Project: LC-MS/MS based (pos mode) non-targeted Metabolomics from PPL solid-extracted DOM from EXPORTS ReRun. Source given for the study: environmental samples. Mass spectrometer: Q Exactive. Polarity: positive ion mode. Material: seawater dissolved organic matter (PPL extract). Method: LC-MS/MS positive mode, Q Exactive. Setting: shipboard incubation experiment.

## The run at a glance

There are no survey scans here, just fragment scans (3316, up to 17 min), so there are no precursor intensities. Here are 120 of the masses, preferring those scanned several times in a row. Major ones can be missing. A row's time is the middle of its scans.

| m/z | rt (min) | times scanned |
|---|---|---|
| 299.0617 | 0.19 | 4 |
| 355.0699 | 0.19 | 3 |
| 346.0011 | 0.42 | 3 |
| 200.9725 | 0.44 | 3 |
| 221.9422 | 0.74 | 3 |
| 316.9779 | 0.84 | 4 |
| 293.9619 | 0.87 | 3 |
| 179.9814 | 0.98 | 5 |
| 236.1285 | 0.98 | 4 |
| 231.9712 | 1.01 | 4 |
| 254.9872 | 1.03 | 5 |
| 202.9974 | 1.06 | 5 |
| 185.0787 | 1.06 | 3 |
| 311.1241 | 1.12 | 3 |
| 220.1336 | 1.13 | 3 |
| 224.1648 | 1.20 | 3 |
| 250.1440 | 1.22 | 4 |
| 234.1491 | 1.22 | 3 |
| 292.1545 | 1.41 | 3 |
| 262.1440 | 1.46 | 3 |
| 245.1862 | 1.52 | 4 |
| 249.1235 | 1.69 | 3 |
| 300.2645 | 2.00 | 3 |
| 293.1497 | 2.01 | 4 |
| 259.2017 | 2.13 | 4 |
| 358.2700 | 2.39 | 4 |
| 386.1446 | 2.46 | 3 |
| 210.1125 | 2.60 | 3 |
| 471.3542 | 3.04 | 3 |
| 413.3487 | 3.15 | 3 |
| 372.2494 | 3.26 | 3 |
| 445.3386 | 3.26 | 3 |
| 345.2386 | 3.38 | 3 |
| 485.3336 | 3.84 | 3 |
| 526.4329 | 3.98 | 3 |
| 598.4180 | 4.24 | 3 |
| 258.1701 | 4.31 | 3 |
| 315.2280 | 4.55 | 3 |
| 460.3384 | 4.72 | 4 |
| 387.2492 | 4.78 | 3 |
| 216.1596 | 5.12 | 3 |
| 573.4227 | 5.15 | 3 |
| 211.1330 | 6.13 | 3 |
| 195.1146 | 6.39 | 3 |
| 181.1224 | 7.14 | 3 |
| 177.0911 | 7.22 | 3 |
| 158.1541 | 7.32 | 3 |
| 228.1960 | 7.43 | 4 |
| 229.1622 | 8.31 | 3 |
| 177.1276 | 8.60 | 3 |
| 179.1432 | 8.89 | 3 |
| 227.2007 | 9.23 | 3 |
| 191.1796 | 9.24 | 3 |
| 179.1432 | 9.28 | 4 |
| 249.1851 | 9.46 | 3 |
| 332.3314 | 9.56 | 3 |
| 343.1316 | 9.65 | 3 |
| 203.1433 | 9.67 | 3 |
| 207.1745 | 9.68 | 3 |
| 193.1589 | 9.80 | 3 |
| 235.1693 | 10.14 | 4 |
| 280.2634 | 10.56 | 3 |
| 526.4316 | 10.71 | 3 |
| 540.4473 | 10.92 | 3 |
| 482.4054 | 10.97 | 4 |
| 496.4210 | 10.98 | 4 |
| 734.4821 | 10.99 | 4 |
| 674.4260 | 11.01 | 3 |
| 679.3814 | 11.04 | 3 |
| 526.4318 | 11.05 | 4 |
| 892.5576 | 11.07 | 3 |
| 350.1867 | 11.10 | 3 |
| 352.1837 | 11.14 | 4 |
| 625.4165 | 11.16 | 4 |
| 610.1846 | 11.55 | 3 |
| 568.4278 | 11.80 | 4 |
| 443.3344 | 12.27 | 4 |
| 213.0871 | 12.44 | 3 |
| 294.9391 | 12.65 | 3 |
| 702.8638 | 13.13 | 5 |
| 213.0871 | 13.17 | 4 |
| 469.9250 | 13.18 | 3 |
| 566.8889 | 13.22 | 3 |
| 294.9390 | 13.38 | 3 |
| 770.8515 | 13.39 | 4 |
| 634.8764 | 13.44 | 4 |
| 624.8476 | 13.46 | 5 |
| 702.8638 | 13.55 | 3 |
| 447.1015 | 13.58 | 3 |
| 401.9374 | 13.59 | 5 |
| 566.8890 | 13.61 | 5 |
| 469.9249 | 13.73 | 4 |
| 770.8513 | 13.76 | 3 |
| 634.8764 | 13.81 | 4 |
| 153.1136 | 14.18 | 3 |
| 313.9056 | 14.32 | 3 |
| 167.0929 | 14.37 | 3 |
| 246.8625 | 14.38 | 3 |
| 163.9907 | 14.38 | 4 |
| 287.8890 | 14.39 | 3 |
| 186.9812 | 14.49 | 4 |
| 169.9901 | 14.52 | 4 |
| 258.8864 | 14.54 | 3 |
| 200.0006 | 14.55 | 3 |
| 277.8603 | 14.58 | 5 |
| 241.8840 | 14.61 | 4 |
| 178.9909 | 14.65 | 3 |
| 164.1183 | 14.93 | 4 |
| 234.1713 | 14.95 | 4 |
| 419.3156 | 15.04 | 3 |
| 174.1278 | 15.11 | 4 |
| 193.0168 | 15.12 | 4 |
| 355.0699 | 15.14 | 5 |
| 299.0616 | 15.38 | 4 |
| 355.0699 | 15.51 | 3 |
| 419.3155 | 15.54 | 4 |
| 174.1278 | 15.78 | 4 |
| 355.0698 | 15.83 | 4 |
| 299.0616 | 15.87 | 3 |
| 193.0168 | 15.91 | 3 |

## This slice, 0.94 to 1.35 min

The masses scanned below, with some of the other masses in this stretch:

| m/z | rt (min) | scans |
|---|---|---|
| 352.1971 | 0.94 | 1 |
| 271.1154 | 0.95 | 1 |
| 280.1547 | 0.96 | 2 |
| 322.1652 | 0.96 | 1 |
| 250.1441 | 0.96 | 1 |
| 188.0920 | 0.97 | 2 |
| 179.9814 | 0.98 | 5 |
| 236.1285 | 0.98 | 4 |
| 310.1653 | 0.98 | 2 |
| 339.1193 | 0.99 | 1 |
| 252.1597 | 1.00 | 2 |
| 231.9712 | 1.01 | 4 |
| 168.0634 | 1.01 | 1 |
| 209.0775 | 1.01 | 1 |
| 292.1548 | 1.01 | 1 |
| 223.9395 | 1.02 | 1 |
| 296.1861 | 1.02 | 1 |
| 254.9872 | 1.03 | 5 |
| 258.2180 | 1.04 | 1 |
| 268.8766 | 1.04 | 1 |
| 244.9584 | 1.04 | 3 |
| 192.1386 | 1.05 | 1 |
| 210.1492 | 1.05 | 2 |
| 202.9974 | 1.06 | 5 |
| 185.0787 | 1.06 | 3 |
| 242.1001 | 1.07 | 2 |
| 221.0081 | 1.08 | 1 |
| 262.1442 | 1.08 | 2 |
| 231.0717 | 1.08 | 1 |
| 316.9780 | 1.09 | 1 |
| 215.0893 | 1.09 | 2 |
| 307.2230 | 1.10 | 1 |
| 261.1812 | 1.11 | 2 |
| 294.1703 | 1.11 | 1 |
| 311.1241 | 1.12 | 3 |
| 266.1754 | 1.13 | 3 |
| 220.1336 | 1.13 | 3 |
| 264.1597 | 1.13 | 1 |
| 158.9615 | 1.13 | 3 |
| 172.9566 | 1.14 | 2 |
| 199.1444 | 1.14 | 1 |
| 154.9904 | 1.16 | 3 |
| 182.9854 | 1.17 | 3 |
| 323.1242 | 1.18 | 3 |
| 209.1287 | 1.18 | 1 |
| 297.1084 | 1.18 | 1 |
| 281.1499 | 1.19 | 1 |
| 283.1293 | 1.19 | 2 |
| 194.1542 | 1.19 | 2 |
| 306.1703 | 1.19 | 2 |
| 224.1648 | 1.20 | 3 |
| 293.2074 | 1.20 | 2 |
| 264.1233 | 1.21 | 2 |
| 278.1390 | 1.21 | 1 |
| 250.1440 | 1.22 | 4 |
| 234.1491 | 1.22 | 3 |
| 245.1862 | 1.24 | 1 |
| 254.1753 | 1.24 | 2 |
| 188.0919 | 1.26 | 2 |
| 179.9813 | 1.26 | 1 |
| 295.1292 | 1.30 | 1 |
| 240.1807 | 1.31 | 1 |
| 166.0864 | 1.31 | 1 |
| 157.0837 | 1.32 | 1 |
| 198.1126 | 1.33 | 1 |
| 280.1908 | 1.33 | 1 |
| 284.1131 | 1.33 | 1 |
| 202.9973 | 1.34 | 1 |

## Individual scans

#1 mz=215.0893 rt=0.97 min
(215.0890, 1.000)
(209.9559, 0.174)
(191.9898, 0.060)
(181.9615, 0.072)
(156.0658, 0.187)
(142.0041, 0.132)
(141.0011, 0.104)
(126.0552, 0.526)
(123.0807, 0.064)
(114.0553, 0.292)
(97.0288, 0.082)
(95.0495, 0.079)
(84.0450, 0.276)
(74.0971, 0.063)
Small ions: 156.0658 C7H10NO3+, 84.0450 C4H6NO+.

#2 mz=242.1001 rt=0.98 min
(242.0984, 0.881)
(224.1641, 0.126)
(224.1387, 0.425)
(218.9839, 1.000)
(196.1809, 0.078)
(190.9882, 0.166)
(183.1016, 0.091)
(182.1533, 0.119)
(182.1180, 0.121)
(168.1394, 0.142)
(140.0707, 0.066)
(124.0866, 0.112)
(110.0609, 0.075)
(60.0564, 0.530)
Tentative composition C9H17NNaO5+. This ion alone may not settle the call.

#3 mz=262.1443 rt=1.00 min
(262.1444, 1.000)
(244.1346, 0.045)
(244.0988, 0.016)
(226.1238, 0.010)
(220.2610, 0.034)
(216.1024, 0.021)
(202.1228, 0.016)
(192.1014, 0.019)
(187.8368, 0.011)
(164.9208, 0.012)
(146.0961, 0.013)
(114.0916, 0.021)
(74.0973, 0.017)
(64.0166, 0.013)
Peaks explained: 244.1346 C15H18NO2+, 216.1024 C13H14NO2+, 114.0916 C6H12NO+, 74.0973 C4H12N+. Tentative composition C15H20NO3+.

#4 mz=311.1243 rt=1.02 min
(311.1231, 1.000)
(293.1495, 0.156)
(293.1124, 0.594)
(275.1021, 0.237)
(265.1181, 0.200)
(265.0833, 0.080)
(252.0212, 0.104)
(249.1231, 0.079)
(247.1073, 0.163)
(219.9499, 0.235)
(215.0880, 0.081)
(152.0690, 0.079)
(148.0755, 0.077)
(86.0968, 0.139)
Composition C14H19N2O6+; not identified further. A better scan would help confirm this.

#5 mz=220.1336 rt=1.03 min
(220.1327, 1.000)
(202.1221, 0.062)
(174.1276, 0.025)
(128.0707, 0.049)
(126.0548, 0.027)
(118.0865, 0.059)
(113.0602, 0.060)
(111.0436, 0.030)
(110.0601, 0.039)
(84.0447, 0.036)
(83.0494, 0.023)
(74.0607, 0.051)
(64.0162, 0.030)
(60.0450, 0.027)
Peaks explained: 128.0707 C6H10NO2+, 118.0865 C5H12NO2+, 113.0602 C6H9O2+, 74.0607 C3H8NO+. Tentative composition C13H18NO2+.

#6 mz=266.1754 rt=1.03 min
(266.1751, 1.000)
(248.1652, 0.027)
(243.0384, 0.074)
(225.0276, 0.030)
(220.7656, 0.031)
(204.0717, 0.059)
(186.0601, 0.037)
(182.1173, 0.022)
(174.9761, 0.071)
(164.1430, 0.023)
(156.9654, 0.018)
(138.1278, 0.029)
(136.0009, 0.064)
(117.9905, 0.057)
Fragments: 248.1652 C15H22NO2+, 182.1173 C10H16NO2+, 164.1430 C11H18N+, 138.1278 C9H16N+. Tentative composition C15H24NO3+.

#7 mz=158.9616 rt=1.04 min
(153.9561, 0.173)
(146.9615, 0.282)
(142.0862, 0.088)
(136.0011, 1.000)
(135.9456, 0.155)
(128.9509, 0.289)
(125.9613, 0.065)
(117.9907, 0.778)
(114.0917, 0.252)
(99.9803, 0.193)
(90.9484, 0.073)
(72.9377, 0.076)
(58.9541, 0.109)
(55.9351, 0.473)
Likely salt cluster ion.

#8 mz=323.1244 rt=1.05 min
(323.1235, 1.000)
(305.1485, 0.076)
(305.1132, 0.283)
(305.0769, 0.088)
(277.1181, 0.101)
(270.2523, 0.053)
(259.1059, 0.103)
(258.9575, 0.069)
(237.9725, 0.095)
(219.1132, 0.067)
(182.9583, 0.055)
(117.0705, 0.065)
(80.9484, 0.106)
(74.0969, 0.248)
Composition C15H19N2O6+; not identified further. A better scan would help confirm this.

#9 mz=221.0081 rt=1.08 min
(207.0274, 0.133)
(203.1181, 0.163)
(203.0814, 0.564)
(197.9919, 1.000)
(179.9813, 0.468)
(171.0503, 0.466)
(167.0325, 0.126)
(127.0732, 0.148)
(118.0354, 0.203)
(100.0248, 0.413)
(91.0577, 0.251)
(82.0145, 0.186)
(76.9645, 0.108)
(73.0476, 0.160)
Unassigned.

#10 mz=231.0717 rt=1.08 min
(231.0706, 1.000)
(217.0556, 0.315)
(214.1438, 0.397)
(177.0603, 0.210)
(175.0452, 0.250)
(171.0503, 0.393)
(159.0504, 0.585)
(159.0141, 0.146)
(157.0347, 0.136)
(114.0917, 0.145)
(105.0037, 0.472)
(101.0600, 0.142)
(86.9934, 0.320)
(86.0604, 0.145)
Losses from the precursor: C2H4O2 to 171.0503.

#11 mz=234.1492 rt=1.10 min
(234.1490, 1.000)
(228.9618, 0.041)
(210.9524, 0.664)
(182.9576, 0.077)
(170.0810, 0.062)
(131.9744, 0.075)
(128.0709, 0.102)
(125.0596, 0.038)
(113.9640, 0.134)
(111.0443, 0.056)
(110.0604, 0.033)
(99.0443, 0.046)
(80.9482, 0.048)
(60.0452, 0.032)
Tentative composition C14H20NO2+. A better scan would help confirm this.

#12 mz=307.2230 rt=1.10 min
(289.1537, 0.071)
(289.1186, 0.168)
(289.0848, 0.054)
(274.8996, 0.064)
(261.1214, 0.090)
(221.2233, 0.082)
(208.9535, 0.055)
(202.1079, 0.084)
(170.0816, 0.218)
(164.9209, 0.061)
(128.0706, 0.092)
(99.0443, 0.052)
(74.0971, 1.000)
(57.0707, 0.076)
Small ions: 99.0443 C5H7O2+, 74.0971 C4H12N+.

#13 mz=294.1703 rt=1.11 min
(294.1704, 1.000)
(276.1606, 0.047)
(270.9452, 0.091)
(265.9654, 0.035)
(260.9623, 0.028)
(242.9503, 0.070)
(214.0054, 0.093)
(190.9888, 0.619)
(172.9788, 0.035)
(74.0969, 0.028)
Composition C16H24NO4+; not identified further. A better scan would help confirm this.

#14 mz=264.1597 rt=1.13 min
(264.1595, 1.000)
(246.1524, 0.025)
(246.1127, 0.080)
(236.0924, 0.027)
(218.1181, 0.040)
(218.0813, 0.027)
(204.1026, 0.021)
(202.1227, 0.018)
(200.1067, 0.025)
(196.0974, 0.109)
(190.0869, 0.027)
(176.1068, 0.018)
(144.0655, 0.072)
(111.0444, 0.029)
Fragments: 196.0974 C10H14NO3+, 144.0655 C6H10NO3+. Tentative composition C15H22NO3+.

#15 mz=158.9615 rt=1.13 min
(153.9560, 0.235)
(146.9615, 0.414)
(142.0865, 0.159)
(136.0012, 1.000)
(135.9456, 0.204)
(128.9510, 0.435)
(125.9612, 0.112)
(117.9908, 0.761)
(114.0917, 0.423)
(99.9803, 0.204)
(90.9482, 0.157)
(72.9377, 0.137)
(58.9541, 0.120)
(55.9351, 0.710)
Likely salt cluster ion.

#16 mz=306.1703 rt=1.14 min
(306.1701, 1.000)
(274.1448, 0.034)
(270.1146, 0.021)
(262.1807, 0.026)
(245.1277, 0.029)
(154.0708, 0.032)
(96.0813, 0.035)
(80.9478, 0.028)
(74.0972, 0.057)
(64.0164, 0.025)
Assigned ions: 274.1448 C16H20NO3+, 262.1807 C16H24NO2+, 96.0813 C6H10N+, 74.0972 C4H12N+. Ion C17H24NO4+, likely [M+H]+ of C17H23NO4; structure open.

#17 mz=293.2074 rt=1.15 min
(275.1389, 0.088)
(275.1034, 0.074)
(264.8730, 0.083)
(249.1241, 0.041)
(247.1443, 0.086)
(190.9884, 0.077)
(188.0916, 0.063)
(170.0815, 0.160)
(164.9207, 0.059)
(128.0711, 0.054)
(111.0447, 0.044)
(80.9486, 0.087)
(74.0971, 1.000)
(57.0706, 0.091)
Tentative composition C13H29N2O5+. This ion alone may not settle the call.

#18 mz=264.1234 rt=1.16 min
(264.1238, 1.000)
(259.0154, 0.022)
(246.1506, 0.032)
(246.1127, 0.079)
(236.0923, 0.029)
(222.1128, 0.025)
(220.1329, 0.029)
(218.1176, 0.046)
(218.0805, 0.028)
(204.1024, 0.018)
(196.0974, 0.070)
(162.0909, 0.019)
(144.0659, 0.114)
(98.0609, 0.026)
Assigned ions: 246.1127 C14H16NO3+, 218.1176 C13H16NO2+, 196.0974 C10H14NO3+, 144.0659 C6H10NO3+. Ion C14H18NO4+, likely [M+H]+ of C14H17NO4; structure open.

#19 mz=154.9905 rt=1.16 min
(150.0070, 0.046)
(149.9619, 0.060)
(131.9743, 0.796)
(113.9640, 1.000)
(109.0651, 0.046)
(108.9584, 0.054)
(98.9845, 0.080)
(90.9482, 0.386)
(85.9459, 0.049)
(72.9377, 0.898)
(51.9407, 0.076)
Likely inorganic or metal-containing ion.

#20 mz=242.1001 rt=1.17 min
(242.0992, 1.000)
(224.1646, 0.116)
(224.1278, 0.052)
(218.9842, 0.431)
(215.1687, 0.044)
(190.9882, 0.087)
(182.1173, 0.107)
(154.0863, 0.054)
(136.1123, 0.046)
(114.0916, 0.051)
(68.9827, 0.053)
Composition C9H17NNaO5+; not identified further. This ion alone may not settle the call.

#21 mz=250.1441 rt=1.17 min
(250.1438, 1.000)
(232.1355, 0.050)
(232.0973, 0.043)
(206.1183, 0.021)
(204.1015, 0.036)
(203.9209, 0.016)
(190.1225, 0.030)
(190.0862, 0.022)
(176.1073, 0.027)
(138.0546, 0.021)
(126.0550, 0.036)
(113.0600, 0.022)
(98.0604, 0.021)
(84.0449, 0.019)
Assigned ions: 190.1225 C12H16NO+, 176.1073 C11H14NO+, 126.0550 C6H8NO2+, 113.0600 C6H9O2+. Composition C14H20NO3+; not identified further.

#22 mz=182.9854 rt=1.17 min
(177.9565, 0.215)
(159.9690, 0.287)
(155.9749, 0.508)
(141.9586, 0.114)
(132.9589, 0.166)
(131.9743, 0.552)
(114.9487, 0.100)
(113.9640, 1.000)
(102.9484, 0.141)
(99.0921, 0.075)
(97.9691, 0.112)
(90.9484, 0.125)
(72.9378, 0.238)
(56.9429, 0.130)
Likely inorganic or metal-containing ion.

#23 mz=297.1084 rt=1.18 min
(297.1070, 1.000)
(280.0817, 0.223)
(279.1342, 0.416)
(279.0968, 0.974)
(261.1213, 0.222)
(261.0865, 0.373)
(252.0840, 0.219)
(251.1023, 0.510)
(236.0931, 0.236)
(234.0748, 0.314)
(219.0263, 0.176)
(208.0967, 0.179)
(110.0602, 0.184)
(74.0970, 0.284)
Composition C13H17N2O6+; not identified further. A better scan would help confirm this.

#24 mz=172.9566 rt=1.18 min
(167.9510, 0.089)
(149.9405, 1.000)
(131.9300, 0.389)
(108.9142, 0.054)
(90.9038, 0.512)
Likely inorganic or metal-containing ion.

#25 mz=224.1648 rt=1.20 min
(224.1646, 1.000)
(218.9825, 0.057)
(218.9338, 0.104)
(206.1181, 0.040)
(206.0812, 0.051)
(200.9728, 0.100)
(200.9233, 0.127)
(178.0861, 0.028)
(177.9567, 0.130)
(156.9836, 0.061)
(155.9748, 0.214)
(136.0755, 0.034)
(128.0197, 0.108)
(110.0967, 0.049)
Tentative composition C13H22NO2+. A better scan would help confirm this.

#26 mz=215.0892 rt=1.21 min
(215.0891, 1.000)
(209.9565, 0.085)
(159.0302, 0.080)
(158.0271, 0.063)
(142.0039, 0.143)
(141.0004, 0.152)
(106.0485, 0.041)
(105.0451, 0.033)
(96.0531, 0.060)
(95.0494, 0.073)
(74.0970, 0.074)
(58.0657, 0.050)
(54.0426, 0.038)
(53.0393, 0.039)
Small ions: 105.0451 C6H5N2+, 58.0657 C3H8N+.

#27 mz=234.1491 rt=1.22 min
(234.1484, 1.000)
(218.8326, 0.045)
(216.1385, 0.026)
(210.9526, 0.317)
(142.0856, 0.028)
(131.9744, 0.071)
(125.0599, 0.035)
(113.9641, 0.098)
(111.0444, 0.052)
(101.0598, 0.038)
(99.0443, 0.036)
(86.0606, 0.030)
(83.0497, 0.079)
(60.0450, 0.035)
Tentative composition C14H20NO2+. A better scan would help confirm this.

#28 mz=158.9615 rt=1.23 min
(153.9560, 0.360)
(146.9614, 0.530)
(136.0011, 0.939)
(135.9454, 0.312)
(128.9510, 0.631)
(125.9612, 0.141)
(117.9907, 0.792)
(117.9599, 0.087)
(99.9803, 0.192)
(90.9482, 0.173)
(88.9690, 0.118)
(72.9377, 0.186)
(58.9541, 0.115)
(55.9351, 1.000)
Likely salt cluster ion.

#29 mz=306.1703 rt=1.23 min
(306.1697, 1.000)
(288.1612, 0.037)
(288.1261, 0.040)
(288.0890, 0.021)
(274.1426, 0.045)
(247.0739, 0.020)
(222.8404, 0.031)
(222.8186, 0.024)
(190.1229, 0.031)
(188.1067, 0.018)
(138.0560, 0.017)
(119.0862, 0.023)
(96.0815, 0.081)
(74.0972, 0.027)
Fragment formulas: 288.1612 C17H22NO3+, 96.0815 C6H10N+. Tentative composition C17H24NO4+.

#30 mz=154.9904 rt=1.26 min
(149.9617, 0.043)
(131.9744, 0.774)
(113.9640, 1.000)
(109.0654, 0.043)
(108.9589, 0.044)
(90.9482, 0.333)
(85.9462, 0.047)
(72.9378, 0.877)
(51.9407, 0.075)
Likely inorganic or metal-containing ion.

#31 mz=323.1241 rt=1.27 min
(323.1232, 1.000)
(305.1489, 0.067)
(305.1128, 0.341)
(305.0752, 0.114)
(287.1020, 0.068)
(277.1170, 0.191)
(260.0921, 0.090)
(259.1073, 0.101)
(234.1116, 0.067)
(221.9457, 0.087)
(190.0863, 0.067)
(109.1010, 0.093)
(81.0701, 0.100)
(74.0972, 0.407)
Fragment formulas: 81.0701 C6H9+, 74.0972 C4H12N+. Tentative composition C15H19N2O6+.

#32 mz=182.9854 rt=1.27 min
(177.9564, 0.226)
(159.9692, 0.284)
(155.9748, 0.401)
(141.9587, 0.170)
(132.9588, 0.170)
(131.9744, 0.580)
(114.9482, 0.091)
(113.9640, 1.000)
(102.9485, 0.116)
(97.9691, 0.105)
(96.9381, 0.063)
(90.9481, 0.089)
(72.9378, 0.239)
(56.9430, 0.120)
Likely inorganic or metal-containing ion.

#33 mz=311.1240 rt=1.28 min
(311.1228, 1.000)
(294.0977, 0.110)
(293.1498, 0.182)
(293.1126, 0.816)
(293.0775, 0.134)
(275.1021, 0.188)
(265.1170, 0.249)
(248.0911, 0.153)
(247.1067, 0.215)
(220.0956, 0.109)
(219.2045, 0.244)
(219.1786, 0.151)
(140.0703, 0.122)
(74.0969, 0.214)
Losses from the precursor: NH3 to 294.0977. Small ions: 74.0969 C4H12N+.

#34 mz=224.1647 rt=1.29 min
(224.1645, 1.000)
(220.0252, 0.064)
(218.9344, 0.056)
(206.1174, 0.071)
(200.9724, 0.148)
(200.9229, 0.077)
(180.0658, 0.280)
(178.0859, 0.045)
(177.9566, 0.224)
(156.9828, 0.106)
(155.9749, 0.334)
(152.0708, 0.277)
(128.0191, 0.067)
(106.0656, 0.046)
Assigned product ions: 152.0708 C8H10NO2+, 106.0656 C7H8N+. Tentative composition C13H22NO2+.

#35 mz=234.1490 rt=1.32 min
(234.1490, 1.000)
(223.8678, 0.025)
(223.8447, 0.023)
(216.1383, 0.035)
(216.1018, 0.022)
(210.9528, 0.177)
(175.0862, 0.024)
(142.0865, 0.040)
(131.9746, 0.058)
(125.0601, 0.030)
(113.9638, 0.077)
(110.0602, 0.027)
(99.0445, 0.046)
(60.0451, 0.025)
Composition C14H20NO2+; not identified further. A better scan would help confirm this.

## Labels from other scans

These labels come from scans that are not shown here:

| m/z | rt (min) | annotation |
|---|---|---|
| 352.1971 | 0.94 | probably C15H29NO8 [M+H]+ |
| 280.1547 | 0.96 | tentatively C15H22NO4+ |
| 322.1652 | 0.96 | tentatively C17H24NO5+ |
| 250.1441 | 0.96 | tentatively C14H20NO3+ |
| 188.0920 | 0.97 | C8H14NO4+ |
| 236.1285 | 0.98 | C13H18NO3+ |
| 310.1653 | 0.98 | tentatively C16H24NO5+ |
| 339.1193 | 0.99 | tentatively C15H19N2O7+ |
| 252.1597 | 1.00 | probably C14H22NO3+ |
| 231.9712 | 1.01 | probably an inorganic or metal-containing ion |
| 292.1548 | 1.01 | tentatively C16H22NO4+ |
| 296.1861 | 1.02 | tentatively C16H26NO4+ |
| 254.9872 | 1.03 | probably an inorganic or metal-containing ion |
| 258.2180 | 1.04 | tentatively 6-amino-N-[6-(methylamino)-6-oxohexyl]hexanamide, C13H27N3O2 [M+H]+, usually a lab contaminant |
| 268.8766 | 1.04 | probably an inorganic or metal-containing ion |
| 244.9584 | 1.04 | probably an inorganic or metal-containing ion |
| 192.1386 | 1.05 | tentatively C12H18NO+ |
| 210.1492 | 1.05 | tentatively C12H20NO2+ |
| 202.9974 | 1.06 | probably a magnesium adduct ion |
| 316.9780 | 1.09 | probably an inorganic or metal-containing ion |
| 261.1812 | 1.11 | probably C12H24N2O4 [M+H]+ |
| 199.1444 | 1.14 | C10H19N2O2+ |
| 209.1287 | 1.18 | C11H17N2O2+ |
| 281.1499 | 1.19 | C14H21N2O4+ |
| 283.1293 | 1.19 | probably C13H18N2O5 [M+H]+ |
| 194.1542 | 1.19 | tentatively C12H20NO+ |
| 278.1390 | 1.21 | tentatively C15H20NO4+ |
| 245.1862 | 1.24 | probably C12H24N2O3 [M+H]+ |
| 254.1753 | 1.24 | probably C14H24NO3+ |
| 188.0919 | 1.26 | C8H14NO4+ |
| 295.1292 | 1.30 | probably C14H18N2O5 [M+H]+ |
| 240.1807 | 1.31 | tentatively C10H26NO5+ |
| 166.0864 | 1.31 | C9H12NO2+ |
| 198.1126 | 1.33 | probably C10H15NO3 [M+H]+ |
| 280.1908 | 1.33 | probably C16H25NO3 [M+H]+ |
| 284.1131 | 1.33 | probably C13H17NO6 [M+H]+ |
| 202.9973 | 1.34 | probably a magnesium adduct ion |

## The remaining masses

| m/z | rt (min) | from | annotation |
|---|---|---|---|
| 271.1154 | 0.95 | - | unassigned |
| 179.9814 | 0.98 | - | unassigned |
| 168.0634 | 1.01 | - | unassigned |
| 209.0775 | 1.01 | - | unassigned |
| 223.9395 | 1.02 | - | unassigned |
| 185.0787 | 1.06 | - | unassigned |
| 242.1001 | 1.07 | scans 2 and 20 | tentatively C9H17NNaO5+ |
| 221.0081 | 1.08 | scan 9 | unassigned |
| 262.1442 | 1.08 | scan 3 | tentatively C15H20NO3+ |
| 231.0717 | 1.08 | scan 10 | unassigned |
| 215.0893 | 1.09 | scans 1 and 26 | unassigned |
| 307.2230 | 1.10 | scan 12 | unassigned |
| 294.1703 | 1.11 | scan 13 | probably C16H24NO4+ |
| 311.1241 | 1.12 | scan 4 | probably C14H19N2O6+ |
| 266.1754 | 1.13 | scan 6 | tentatively C15H24NO3+ |
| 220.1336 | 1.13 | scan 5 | tentatively C13H18NO2+ |
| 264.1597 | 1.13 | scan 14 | tentatively C15H22NO3+ |
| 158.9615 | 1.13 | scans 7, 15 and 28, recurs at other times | probably a salt cluster ion (perhaps background, or a peak's tail) |
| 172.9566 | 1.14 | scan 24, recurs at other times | probably an inorganic or metal-containing ion (perhaps background, or a peak's tail) |
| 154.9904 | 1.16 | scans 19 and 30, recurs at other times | probably an inorganic or metal-containing ion (perhaps background, or a peak's tail) |
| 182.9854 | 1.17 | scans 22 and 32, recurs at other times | probably an inorganic or metal-containing ion (perhaps background, or a peak's tail) |
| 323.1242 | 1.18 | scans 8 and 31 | probably C15H19N2O6+ |
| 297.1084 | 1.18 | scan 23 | probably C13H17N2O6+ |
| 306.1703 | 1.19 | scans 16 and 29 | probably C17H23NO4 [M+H]+ |
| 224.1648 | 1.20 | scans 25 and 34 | tentatively C13H22NO2+ |
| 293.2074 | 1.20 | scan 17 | tentatively C13H29N2O5+ |
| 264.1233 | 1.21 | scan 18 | probably C14H17NO4 [M+H]+ |
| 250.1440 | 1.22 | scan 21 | C14H20NO3+ |
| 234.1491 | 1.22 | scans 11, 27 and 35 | tentatively C14H20NO2+ |
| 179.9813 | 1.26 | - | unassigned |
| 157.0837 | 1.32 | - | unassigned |